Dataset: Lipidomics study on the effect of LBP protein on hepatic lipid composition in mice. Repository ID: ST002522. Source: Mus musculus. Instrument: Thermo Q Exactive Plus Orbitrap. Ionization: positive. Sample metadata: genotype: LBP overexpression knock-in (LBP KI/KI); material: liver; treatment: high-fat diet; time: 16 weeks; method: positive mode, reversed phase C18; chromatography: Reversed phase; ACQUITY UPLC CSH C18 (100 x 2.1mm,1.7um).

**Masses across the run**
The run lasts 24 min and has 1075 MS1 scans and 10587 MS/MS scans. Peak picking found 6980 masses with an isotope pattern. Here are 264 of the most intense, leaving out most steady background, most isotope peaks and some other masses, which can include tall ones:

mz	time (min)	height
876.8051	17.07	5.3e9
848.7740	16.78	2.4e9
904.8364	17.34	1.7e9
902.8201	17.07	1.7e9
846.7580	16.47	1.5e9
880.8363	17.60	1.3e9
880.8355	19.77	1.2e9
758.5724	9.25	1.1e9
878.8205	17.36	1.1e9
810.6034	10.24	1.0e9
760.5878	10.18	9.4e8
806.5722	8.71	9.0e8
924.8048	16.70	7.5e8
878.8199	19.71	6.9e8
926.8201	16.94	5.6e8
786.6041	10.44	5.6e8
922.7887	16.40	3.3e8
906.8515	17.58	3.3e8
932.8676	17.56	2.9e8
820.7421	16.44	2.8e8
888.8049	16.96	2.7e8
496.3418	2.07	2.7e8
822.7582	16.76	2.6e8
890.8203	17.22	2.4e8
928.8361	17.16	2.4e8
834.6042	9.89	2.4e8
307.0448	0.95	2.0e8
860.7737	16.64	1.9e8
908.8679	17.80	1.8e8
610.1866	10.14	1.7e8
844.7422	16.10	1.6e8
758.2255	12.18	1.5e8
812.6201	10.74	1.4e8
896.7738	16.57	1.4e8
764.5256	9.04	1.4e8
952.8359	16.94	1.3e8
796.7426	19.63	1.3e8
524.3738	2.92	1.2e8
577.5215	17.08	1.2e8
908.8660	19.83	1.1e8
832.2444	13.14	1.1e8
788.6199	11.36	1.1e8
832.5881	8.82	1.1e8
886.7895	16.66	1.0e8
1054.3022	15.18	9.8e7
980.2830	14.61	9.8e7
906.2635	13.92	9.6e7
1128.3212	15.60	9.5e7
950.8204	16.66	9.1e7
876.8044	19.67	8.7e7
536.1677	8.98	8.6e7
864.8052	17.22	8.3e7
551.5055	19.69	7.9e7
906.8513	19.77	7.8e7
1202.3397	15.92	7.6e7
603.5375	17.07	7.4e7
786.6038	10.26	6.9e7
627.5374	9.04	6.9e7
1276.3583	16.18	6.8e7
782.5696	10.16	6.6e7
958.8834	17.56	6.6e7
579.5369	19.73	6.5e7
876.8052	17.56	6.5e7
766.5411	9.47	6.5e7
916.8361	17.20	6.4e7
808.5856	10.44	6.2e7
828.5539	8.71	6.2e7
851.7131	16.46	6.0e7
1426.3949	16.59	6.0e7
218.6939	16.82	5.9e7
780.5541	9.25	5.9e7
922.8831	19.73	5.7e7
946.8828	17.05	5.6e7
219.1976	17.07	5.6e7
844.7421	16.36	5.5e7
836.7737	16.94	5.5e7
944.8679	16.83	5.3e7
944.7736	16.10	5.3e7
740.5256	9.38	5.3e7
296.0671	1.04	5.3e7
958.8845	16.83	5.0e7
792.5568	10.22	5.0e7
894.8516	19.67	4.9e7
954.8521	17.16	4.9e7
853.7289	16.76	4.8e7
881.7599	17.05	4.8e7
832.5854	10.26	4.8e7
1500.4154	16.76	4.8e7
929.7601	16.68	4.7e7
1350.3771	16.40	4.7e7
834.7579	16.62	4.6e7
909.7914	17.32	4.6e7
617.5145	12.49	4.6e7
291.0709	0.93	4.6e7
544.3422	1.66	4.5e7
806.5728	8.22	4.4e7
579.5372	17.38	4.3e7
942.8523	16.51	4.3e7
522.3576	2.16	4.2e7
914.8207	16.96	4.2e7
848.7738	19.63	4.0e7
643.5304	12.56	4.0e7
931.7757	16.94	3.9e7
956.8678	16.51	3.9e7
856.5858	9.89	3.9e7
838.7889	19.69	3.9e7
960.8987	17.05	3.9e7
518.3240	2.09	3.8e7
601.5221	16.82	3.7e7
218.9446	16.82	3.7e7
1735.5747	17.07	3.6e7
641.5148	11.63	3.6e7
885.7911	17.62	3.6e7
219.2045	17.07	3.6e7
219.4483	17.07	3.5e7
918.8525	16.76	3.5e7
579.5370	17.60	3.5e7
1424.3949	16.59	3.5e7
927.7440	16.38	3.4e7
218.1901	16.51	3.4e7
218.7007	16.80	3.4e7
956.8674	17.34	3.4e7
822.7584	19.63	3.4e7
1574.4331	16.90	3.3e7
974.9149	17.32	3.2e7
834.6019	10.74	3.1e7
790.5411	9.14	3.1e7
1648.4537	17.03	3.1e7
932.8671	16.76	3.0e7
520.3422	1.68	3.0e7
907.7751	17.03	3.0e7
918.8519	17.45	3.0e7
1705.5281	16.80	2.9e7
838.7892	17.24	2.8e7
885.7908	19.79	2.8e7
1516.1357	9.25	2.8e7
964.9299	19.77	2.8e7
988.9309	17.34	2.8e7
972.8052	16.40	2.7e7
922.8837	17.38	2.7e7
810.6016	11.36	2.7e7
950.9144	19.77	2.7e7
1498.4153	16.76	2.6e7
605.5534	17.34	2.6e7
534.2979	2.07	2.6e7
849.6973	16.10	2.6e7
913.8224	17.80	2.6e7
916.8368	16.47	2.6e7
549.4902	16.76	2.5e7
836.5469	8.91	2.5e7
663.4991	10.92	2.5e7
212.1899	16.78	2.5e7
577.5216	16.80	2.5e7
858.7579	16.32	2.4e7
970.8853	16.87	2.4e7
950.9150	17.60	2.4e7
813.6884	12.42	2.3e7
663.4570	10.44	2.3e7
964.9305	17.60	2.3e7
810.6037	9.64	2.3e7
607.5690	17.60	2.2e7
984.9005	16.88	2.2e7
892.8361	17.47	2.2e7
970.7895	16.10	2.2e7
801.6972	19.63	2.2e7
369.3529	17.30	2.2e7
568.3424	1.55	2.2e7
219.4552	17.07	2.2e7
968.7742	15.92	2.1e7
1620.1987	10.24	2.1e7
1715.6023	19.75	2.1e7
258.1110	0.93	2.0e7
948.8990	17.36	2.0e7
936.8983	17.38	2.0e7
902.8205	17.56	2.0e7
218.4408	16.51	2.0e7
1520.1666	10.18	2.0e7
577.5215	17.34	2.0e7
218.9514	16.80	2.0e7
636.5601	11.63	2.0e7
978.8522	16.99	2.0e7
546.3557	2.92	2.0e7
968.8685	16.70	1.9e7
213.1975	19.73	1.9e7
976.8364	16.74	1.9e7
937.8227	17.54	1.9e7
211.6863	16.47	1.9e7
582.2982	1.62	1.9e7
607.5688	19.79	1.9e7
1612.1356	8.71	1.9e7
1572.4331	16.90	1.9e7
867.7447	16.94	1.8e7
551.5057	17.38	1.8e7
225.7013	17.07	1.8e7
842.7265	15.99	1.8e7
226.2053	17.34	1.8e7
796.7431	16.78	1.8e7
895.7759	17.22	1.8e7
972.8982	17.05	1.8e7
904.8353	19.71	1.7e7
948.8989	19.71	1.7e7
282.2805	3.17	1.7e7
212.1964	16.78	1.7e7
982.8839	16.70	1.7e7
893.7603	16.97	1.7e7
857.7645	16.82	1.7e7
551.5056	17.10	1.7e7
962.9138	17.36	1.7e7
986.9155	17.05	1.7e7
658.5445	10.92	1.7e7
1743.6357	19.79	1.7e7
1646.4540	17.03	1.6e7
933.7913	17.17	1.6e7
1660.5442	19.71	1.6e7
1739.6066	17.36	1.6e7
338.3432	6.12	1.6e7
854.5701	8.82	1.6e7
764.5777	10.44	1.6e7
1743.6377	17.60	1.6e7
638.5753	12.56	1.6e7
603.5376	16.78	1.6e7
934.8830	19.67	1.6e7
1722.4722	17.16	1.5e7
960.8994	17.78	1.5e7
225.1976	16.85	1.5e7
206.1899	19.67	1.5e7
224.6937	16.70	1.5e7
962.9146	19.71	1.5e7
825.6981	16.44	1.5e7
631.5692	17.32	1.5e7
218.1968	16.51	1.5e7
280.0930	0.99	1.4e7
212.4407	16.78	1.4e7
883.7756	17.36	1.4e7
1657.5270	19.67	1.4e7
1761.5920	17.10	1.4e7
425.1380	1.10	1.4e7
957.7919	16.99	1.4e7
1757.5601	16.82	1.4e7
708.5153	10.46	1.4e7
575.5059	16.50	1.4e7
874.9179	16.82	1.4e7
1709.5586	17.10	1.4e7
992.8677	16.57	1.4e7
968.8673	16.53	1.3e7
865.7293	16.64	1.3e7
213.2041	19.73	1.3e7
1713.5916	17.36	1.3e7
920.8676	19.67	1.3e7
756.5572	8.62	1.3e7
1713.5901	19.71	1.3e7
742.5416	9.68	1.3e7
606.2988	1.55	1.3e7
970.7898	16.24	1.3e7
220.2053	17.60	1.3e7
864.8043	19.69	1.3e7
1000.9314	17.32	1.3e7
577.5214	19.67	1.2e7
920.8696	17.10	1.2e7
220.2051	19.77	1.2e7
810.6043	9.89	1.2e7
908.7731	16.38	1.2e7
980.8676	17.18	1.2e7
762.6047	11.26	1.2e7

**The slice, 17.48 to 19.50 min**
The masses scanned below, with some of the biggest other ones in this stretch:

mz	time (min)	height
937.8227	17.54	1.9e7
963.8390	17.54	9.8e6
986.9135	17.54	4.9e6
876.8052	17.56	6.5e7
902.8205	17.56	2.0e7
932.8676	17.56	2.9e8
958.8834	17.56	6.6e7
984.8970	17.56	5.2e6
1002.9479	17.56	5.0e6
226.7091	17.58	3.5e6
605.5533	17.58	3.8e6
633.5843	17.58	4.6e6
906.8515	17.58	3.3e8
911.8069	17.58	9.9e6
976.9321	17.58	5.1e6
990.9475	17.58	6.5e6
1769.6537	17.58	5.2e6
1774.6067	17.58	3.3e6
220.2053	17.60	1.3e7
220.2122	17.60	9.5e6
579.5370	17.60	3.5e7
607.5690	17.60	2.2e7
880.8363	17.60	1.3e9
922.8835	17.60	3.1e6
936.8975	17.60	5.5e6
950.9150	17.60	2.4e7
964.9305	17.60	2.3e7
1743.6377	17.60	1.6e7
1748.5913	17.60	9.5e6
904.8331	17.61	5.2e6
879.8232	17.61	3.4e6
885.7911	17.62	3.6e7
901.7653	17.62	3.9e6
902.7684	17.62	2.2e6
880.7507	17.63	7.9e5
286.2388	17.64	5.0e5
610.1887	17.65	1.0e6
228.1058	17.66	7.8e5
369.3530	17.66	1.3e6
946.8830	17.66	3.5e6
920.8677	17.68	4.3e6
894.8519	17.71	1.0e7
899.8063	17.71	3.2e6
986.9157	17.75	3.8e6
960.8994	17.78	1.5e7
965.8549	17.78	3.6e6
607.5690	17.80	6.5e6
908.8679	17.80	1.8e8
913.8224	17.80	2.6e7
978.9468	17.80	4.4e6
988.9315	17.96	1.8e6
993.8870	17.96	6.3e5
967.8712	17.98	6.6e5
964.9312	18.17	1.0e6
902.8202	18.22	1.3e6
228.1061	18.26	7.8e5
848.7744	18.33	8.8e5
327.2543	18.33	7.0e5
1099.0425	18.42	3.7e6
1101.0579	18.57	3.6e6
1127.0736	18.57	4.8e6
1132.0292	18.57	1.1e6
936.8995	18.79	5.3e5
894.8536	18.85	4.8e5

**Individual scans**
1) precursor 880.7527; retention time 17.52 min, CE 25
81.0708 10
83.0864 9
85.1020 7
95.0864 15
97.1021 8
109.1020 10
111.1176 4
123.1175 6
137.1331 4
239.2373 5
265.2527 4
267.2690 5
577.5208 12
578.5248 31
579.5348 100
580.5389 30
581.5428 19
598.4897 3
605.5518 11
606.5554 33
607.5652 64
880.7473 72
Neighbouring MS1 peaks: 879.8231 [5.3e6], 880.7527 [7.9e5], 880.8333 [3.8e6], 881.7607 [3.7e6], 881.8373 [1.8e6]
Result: Low-mass fragments fit 123.1175 C9H15+, 109.1020 C8H13+, 97.1021 C7H13+, 95.0864 C7H11+, 85.1020 C6H13+, 83.0864 C6H11+, 81.0708 C6H9+. Formula: undetermined. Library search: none. The spectrum may be mixed.

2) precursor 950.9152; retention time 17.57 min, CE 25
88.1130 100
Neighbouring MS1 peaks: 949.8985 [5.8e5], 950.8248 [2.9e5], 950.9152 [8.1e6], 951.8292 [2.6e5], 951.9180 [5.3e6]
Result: Tentative composition C60H120NO6+. Confidence 0.82.

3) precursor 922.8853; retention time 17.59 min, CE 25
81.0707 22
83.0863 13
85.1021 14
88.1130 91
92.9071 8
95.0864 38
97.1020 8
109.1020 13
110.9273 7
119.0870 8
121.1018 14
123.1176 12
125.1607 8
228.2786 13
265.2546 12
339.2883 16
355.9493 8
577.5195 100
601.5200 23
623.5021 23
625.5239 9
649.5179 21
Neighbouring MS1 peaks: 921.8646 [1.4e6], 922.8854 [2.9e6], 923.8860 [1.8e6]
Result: Tentative composition C58H116NO6+. Confidence 0.71.
Peak assignments:
  81.0707 C6H9+
  83.0863 C6H11+
  85.1021 C6H13+
  95.0864 C7H11+
  97.1020 C7H13+
  109.1020 C8H13+
  119.0870 C9H11+
  121.1018 C9H13+
  123.1176 C9H15+
  265.2546 C18H33O+

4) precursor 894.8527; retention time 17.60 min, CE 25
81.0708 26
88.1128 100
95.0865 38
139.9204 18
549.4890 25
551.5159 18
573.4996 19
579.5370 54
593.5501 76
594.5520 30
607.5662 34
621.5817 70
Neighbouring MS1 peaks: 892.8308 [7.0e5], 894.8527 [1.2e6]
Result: Ion formula C56H112NO6+; adduct and structure open. Confidence 1.00. Class: Glycerolipids.
Peak assignments:
  81.0708 C6H9+
  95.0865 C7H11+
  579.5370 C37H71O4+

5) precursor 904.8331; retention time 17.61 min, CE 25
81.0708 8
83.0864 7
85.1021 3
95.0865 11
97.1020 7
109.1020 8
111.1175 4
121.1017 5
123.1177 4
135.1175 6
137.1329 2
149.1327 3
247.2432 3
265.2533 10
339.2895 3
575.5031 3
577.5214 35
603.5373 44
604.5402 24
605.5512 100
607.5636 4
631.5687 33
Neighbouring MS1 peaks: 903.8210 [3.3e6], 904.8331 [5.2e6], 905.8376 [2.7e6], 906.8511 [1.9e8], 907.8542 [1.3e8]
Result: triacylglycerol; TG 54:2; C57H106O6; [M+NH4]+. Only the total of carbons and double bonds is known.
Peak assignments:
  81.0708 C6H9+
  83.0864 C6H11+
  95.0865 C7H11+
  97.1020 C7H13+
  109.1020 C8H13+
  121.1017 C9H13+
  123.1177 C9H15+
  135.1175 C10H15+
  577.5214 C37H69O4+
  603.5373 C39H71O4+
  631.5687 C41H75O4+

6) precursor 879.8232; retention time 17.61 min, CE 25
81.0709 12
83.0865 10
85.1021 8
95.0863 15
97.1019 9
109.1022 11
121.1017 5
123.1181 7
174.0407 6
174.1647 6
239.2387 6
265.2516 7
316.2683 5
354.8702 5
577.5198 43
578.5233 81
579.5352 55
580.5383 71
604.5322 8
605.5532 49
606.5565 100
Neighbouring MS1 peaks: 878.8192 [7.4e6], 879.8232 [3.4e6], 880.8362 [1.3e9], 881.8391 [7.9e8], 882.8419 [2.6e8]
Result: Ion formula C55H108NO6+; adduct and structure open. What was isolated is the M+1 isotope of that ion.

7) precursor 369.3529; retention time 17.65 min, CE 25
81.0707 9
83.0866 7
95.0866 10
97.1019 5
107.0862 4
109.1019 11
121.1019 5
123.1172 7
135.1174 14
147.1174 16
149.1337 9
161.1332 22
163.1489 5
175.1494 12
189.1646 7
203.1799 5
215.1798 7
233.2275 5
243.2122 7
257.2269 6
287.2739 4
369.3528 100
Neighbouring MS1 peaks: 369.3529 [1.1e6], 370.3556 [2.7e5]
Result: Ion formula C27H45+; adduct and structure open. Confidence 1.00. Class: Steroids and steroid derivatives.
Peak assignments:
  81.0707 C6H9+
  83.0866 C6H11+
  95.0866 C7H11+
  97.1019 C7H13+
  107.0862 C8H11+
  109.1019 C8H13+
  121.1019 C9H13+
  123.1172 C9H15+
  135.1174 C10H15+
  147.1174 C11H15+
  149.1337 C11H17+
  161.1332 C12H17+
  163.1489 C12H19+
  175.1494 C13H19+
  189.1646 C14H21+
  233.2275 C17H29+
  243.2122 C18H27+
  369.3528 C27H45+ precursor

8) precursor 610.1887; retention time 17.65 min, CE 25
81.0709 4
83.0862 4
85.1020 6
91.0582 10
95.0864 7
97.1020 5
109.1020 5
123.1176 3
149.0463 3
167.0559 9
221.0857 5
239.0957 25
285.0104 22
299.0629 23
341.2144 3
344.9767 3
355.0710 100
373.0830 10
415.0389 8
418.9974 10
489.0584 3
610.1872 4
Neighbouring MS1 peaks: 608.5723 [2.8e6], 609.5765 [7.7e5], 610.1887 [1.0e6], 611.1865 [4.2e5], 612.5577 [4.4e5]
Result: Reads as siloxane background ion. Confidence 0.95.

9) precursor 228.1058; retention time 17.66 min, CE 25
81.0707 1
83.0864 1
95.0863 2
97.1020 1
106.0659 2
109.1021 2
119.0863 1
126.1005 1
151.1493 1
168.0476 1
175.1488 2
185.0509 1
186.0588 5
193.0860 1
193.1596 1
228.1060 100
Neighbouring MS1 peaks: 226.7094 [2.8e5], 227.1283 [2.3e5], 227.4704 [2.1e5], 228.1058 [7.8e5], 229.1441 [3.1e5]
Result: Precursor loses C3H6 to 186.0588. Low-mass fragments fit 119.0863 C9H11+, 109.1021 C8H13+, 106.0659 C7H8N+, 97.1020 C7H13+, 95.0863 C7H11+, 83.0864 C6H11+, 81.0707 C6H9+. Formula: undetermined. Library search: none.

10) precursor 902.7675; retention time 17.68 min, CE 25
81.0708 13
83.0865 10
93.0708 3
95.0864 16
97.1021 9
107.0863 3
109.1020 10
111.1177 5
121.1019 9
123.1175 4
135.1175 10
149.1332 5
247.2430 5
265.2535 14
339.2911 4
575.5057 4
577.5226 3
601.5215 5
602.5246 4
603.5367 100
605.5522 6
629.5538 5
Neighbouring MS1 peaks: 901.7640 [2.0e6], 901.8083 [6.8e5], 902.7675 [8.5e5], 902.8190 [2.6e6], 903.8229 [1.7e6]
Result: Low-mass fragments fit 135.1175 C10H15+, 121.1019 C9H13+, 109.1020 C8H13+, 97.1021 C7H13+, 95.0864 C7H11+, 83.0865 C6H11+, 81.0708 C6H9+. Formula: undetermined. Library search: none. The spectrum may be mixed.

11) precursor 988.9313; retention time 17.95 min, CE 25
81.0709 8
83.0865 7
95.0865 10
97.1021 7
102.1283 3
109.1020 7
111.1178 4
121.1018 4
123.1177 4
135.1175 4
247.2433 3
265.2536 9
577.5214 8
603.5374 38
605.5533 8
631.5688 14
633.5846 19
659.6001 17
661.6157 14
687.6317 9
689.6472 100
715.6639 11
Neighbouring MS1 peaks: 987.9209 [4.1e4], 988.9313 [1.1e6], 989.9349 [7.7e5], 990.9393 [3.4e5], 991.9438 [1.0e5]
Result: triacylglycerol; TG 60:2; C63H118O6; [M+NH4]+.
Peak assignments:
  81.0709 C6H9+
  83.0865 C6H11+
  95.0865 C7H11+
  97.1021 C7H13+
  109.1020 C8H13+
  135.1175 C10H15+
  577.5214 C37H69O4+
  603.5374 C39H71O4+
  605.5533 C39H73O4+
  631.5688 C41H75O4+
  633.5846 C41H77O4+
  659.6001 C43H79O4+
  661.6157 C43H81O4+
  687.6317 C45H83O4+
  689.6472 C45H85O4+
  715.6639 C47H87O4+

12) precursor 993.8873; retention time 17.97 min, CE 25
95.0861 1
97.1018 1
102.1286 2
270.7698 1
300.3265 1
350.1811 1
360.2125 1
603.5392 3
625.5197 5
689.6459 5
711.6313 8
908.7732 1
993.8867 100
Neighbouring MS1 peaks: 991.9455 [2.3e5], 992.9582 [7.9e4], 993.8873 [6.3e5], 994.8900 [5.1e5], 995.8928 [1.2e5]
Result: Elutes with scan 11, and together they fit one molecule, C63H118O6, as [M+NH4]+ there and [M+Na]+ here. That would make the ion C63H118NaO6+.
Peak assignments:
  95.0861 C7H11+
  97.1018 C7H13+
  625.5197 C39H70NaO4+
  689.6459 C43H86NaO4+
  711.6313 C45H84NaO4+
  993.8867 C63H118NaO6+ precursor

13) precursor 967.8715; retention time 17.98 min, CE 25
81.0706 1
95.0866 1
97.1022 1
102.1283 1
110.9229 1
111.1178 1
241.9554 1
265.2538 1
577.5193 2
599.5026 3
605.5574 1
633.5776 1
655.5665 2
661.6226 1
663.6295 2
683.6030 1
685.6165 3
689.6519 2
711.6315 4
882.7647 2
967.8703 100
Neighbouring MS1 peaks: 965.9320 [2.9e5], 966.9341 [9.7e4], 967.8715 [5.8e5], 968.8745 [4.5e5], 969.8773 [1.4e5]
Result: Tentative composition C61H116NaO6+.
Peak assignments:
  81.0706 C6H9+
  95.0866 C7H11+
  97.1022 C7H13+
  111.1178 C8H15+
  265.2538 C18H33O+
  577.5193 C35H70NaO4+
  605.5574 C39H73O4+
  655.5665 C41H76NaO4+
  663.6295 C41H84NaO4+
  683.6030 C43H80NaO4+
  689.6519 C45H85O4+
  711.6315 C45H84NaO4+
  967.8703 C61H116NaO6+ precursor

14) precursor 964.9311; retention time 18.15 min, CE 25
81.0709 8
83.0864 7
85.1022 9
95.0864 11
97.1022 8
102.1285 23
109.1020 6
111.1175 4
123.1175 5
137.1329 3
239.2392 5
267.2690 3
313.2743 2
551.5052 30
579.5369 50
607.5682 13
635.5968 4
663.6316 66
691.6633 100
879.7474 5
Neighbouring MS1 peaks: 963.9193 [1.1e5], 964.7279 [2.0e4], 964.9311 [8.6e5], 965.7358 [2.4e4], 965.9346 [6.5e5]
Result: Ion formula C61H122NO6+; adduct and structure open. Confidence 0.98. Class: Glycerolipids.
Peak assignments:
  81.0709 C6H9+
  83.0864 C6H11+
  85.1022 C6H13+
  95.0864 C7H11+
  97.1022 C7H13+
  109.1020 C8H13+
  123.1175 C9H15+
  239.2392 C16H31O+
  663.6316 C43H83O4+
  691.6633 C45H87O4+

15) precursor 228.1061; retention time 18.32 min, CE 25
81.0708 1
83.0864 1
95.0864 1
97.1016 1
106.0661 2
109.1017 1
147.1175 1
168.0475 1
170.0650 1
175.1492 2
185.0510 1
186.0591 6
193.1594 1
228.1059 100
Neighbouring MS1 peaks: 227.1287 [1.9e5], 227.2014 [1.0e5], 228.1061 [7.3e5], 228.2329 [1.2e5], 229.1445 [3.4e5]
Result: Ion C11H18NO2S+; neutral C11H17NO2S, RDBE 4; structure open.
Peak assignments:
  81.0708 C6H9+
  83.0864 C6H11+
  95.0864 C7H11+
  97.1016 C7H13+
  106.0661 C7H8N+
  109.1017 C8H13+
  147.1175 C11H15+ (H3NO2S lost)
  170.0650 C8H12NOS+ (C3H6O lost)
  186.0591 C8H12NO2S+ (C3H6 lost)
  228.1059 C11H18NO2S+ precursor

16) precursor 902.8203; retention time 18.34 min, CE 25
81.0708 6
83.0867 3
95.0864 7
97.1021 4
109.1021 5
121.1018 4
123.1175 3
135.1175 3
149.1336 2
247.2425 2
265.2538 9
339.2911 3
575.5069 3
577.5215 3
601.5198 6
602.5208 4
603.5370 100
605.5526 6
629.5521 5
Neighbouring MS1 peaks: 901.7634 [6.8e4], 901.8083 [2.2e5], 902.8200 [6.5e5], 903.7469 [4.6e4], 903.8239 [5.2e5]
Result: Lipid: TG 54:3 (C57H104O6, [M+NH4]+).
Peak assignments:
  81.0708 C6H9+
  95.0864 C7H11+
  109.1021 C8H13+
  265.2538 C18H33O+

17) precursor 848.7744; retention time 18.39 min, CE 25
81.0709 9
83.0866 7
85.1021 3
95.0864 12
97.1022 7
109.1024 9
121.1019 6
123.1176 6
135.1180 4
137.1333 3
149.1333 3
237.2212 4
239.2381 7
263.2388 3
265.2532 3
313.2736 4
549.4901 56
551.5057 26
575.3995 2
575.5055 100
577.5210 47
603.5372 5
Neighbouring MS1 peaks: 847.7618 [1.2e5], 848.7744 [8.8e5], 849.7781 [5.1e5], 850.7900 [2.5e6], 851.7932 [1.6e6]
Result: triacylglycerol; TG 50:2; C53H98O6; [M+NH4]+. Sum composition; the individual chains are not resolved.
Peak assignments:
  81.0709 C6H9+
  83.0866 C6H11+
  95.0864 C7H11+
  97.1022 C7H13+
  109.1024 C8H13+
  121.1019 C9H13+
  123.1176 C9H15+
  135.1180 C10H15+
  239.2381 C16H31O+
  549.4901 C35H65O4+
  551.5057 C35H67O4+
  603.5372 C39H71O4+

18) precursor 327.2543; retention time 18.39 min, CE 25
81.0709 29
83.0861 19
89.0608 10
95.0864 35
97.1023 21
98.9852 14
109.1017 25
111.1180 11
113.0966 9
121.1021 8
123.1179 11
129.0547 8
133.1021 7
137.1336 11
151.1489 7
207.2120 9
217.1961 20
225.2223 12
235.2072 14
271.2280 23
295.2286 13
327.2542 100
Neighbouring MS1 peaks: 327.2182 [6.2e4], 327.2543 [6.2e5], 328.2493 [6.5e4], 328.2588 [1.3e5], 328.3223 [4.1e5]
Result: Ion formula C19H35O4+; adduct and structure open. Confidence 0.99.
Peak assignments:
  81.0709 C6H9+
  83.0861 C6H11+
  95.0864 C7H11+
  97.1023 C7H13+
  109.1017 C8H13+
  111.1180 C8H15+
  113.0966 C7H13O+
  121.1021 C9H13+
  123.1179 C9H15+
  129.0547 C6H9O3+
  133.1021 C10H13+
  137.1336 C10H17+
  151.1489 C11H19+
  207.2120 C15H27+
  217.1961 C16H25+
  225.2223 C15H29O+
  235.2072 C16H27O+ (C3H8O3 lost)
  271.2280 C16H31O3+ (C3H4O lost)
  295.2286 C18H31O3+ (CH4O lost)
  327.2542 C19H35O4+ precursor

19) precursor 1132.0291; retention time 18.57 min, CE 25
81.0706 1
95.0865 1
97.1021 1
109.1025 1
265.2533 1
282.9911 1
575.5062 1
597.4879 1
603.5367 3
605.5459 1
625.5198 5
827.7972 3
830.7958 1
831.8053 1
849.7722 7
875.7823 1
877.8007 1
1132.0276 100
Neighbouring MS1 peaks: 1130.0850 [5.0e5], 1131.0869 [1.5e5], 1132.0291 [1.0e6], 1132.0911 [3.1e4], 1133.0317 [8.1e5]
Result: Tentative composition C73H136NaO6+.
Peak assignments:
  81.0706 C6H9+
  95.0865 C7H11+
  97.1021 C7H13+
  109.1025 C8H13+
  265.2533 C16H34NaO+
  625.5198 C39H70NaO4+
  831.8053 C58H103O2+
  849.7722 C55H102NaO4+
  1132.0276 C73H136NaO6+ precursor

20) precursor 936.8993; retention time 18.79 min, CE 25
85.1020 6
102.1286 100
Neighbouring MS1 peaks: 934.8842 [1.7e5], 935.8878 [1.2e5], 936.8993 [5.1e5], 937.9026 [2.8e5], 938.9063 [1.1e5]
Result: Ion formula C59H118NO6+; adduct and structure open. Confidence 0.99. Class: Glycerolipids.
Peak assignments:
  85.1020 C6H13+

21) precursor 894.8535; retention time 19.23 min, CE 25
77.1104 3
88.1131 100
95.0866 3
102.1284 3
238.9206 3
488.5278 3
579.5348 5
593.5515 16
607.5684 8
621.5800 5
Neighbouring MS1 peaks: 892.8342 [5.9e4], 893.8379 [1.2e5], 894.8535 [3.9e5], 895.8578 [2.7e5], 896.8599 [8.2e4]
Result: Ion formula C56H112NO6+; adduct and structure open. Confidence 0.99. Class: Glycerolipids.
Peak assignments:
  607.5684 C39H75O4+

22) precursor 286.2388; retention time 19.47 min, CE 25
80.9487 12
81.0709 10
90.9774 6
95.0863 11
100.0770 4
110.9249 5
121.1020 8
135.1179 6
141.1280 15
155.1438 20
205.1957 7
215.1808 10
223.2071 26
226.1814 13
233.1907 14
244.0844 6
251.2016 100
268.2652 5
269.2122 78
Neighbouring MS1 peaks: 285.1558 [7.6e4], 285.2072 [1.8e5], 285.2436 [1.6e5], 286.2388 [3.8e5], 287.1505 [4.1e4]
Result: C16H32NO3+; most likely C16H28O3 as [M+NH4]+. No structure assigned. Confidence 0.86.
Peak assignments:
  81.0709 C6H9+
  95.0863 C7H11+
  121.1020 C9H13+
  135.1179 C10H15+
  141.1280 C9H17O+
  155.1438 C10H19O+
  215.1808 C16H23+
  223.2071 C15H27O+ (CH5NO2 lost)
  226.1814 C13H24NO2+ (C3H8O lost)
  251.2016 C16H27O2+ (H2O + NH3 lost)
  269.2122 C16H29O3+ (NH3 lost)

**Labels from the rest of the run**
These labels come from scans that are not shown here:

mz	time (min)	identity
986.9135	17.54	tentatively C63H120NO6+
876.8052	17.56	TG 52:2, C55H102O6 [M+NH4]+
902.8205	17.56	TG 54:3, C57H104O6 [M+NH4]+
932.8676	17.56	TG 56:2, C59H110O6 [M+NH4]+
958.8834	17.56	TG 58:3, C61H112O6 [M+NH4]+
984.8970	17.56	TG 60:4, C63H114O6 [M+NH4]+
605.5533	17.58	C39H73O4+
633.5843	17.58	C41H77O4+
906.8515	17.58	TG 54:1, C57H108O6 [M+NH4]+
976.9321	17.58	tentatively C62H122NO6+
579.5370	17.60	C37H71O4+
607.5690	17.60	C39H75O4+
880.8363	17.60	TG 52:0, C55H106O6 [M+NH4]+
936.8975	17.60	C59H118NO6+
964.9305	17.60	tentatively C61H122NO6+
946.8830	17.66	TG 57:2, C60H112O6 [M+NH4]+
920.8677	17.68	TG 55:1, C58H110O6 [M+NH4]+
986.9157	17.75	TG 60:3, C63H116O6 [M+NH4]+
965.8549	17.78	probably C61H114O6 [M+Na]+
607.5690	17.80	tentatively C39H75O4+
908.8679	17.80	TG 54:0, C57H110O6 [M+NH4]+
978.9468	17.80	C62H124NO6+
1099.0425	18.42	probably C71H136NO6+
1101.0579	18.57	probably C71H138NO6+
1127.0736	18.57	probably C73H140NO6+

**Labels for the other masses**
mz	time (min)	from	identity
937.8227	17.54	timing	probably [M+Na]+ of the molecule that gives 932.8676 (TG 56:2)
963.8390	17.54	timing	probably [M+Na]+ of the molecule that gives 958.8834 (TG 58:3)
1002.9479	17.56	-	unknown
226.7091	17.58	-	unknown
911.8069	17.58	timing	probably [M+Na]+ of the molecule that gives 906.8515 (TG 54:1)
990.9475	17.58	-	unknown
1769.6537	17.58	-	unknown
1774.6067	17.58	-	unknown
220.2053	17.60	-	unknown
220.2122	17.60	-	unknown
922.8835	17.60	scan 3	tentatively C58H116NO6+
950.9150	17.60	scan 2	tentatively C60H120NO6+
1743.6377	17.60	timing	probably [2M+NH4]+ of the molecule that gives 880.8363 (TG 52:0)
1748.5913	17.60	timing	probably [2M+Na]+ of the molecule that gives 880.8363 (TG 52:0)
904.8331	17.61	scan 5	TG 54:2, C57H106O6 [M+NH4]+
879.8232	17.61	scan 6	perhaps an isotope peak of C55H108NO6+
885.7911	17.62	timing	probably [M+Na]+ of the molecule that gives 880.8363 (TG 52:0)
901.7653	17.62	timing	probably [M+K]+ of the molecule that gives 880.8363 (TG 52:0)
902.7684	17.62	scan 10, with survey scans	probably an isotope peak of 901.7653
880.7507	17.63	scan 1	unknown
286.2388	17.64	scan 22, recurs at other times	probably C16H28O3 [M+NH4]+ (perhaps background, or a peak's tail)
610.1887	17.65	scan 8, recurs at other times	probably a siloxane background ion (perhaps background, or a peak's tail)
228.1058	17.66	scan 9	unknown
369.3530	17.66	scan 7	C27H45+
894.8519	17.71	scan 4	C56H112NO6+
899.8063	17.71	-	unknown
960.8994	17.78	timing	probably [M+NH4]+ of the molecule that gives 965.8549 (C61H114O6)
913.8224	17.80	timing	probably [M+Na]+ of the molecule that gives 908.8679 (TG 54:0)
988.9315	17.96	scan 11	TG 60:2, C63H118O6 [M+NH4]+
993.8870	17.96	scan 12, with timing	probably [M+Na]+ of the molecule that gives 988.9315 (TG 60:2)
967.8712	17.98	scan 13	tentatively C61H116NaO6+
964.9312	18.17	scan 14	C61H122NO6+
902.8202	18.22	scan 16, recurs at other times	TG 54:3, C57H104O6 [M+NH4]+ (perhaps background, or a peak's tail)
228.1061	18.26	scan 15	C11H18NO2S+
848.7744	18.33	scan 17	TG 50:2, C53H98O6 [M+NH4]+
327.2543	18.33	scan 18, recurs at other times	C19H35O4+ (perhaps background, or a peak's tail)
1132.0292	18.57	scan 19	tentatively C73H136NaO6+
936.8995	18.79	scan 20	C59H118NO6+
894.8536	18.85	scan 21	C56H112NO6+

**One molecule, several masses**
- At 17.56 min, 2 masses probably come from one molecule, TG 56:2 (C59H110O6): 932.8676 [M+NH4]+ and 937.8227 [M+Na]+.
- At 17.56 min, 2 masses probably come from one molecule, TG 58:3 (C61H112O6): 958.8834 [M+NH4]+ and 963.8390 [M+Na]+.
- At 17.58 min, 2 masses probably come from one molecule, TG 54:1 (C57H108O6): 906.8515 [M+NH4]+ and 911.8069 [M+Na]+.
- At 17.60 min, 5 masses probably come from one molecule, TG 52:0 (C55H106O6): 880.8363 [M+NH4]+, 885.7911 [M+Na]+, 901.7653 [M+K]+, 1748.5913 [2M+Na]+ and 1743.6377 [2M+NH4]+.
- At 17.78 min, 2 masses probably come from one molecule, C61H114O6: 965.8549 [M+Na]+ and 960.8994 [M+NH4]+.
- At 17.80 min, 2 masses probably come from one molecule, TG 54:0 (C57H110O6): 908.8679 [M+NH4]+ and 913.8224 [M+Na]+.
- At 17.96 min, 2 masses probably come from one molecule, TG 60:2 (C63H118O6): 988.9315 [M+NH4]+ and 993.8870 [M+Na]+.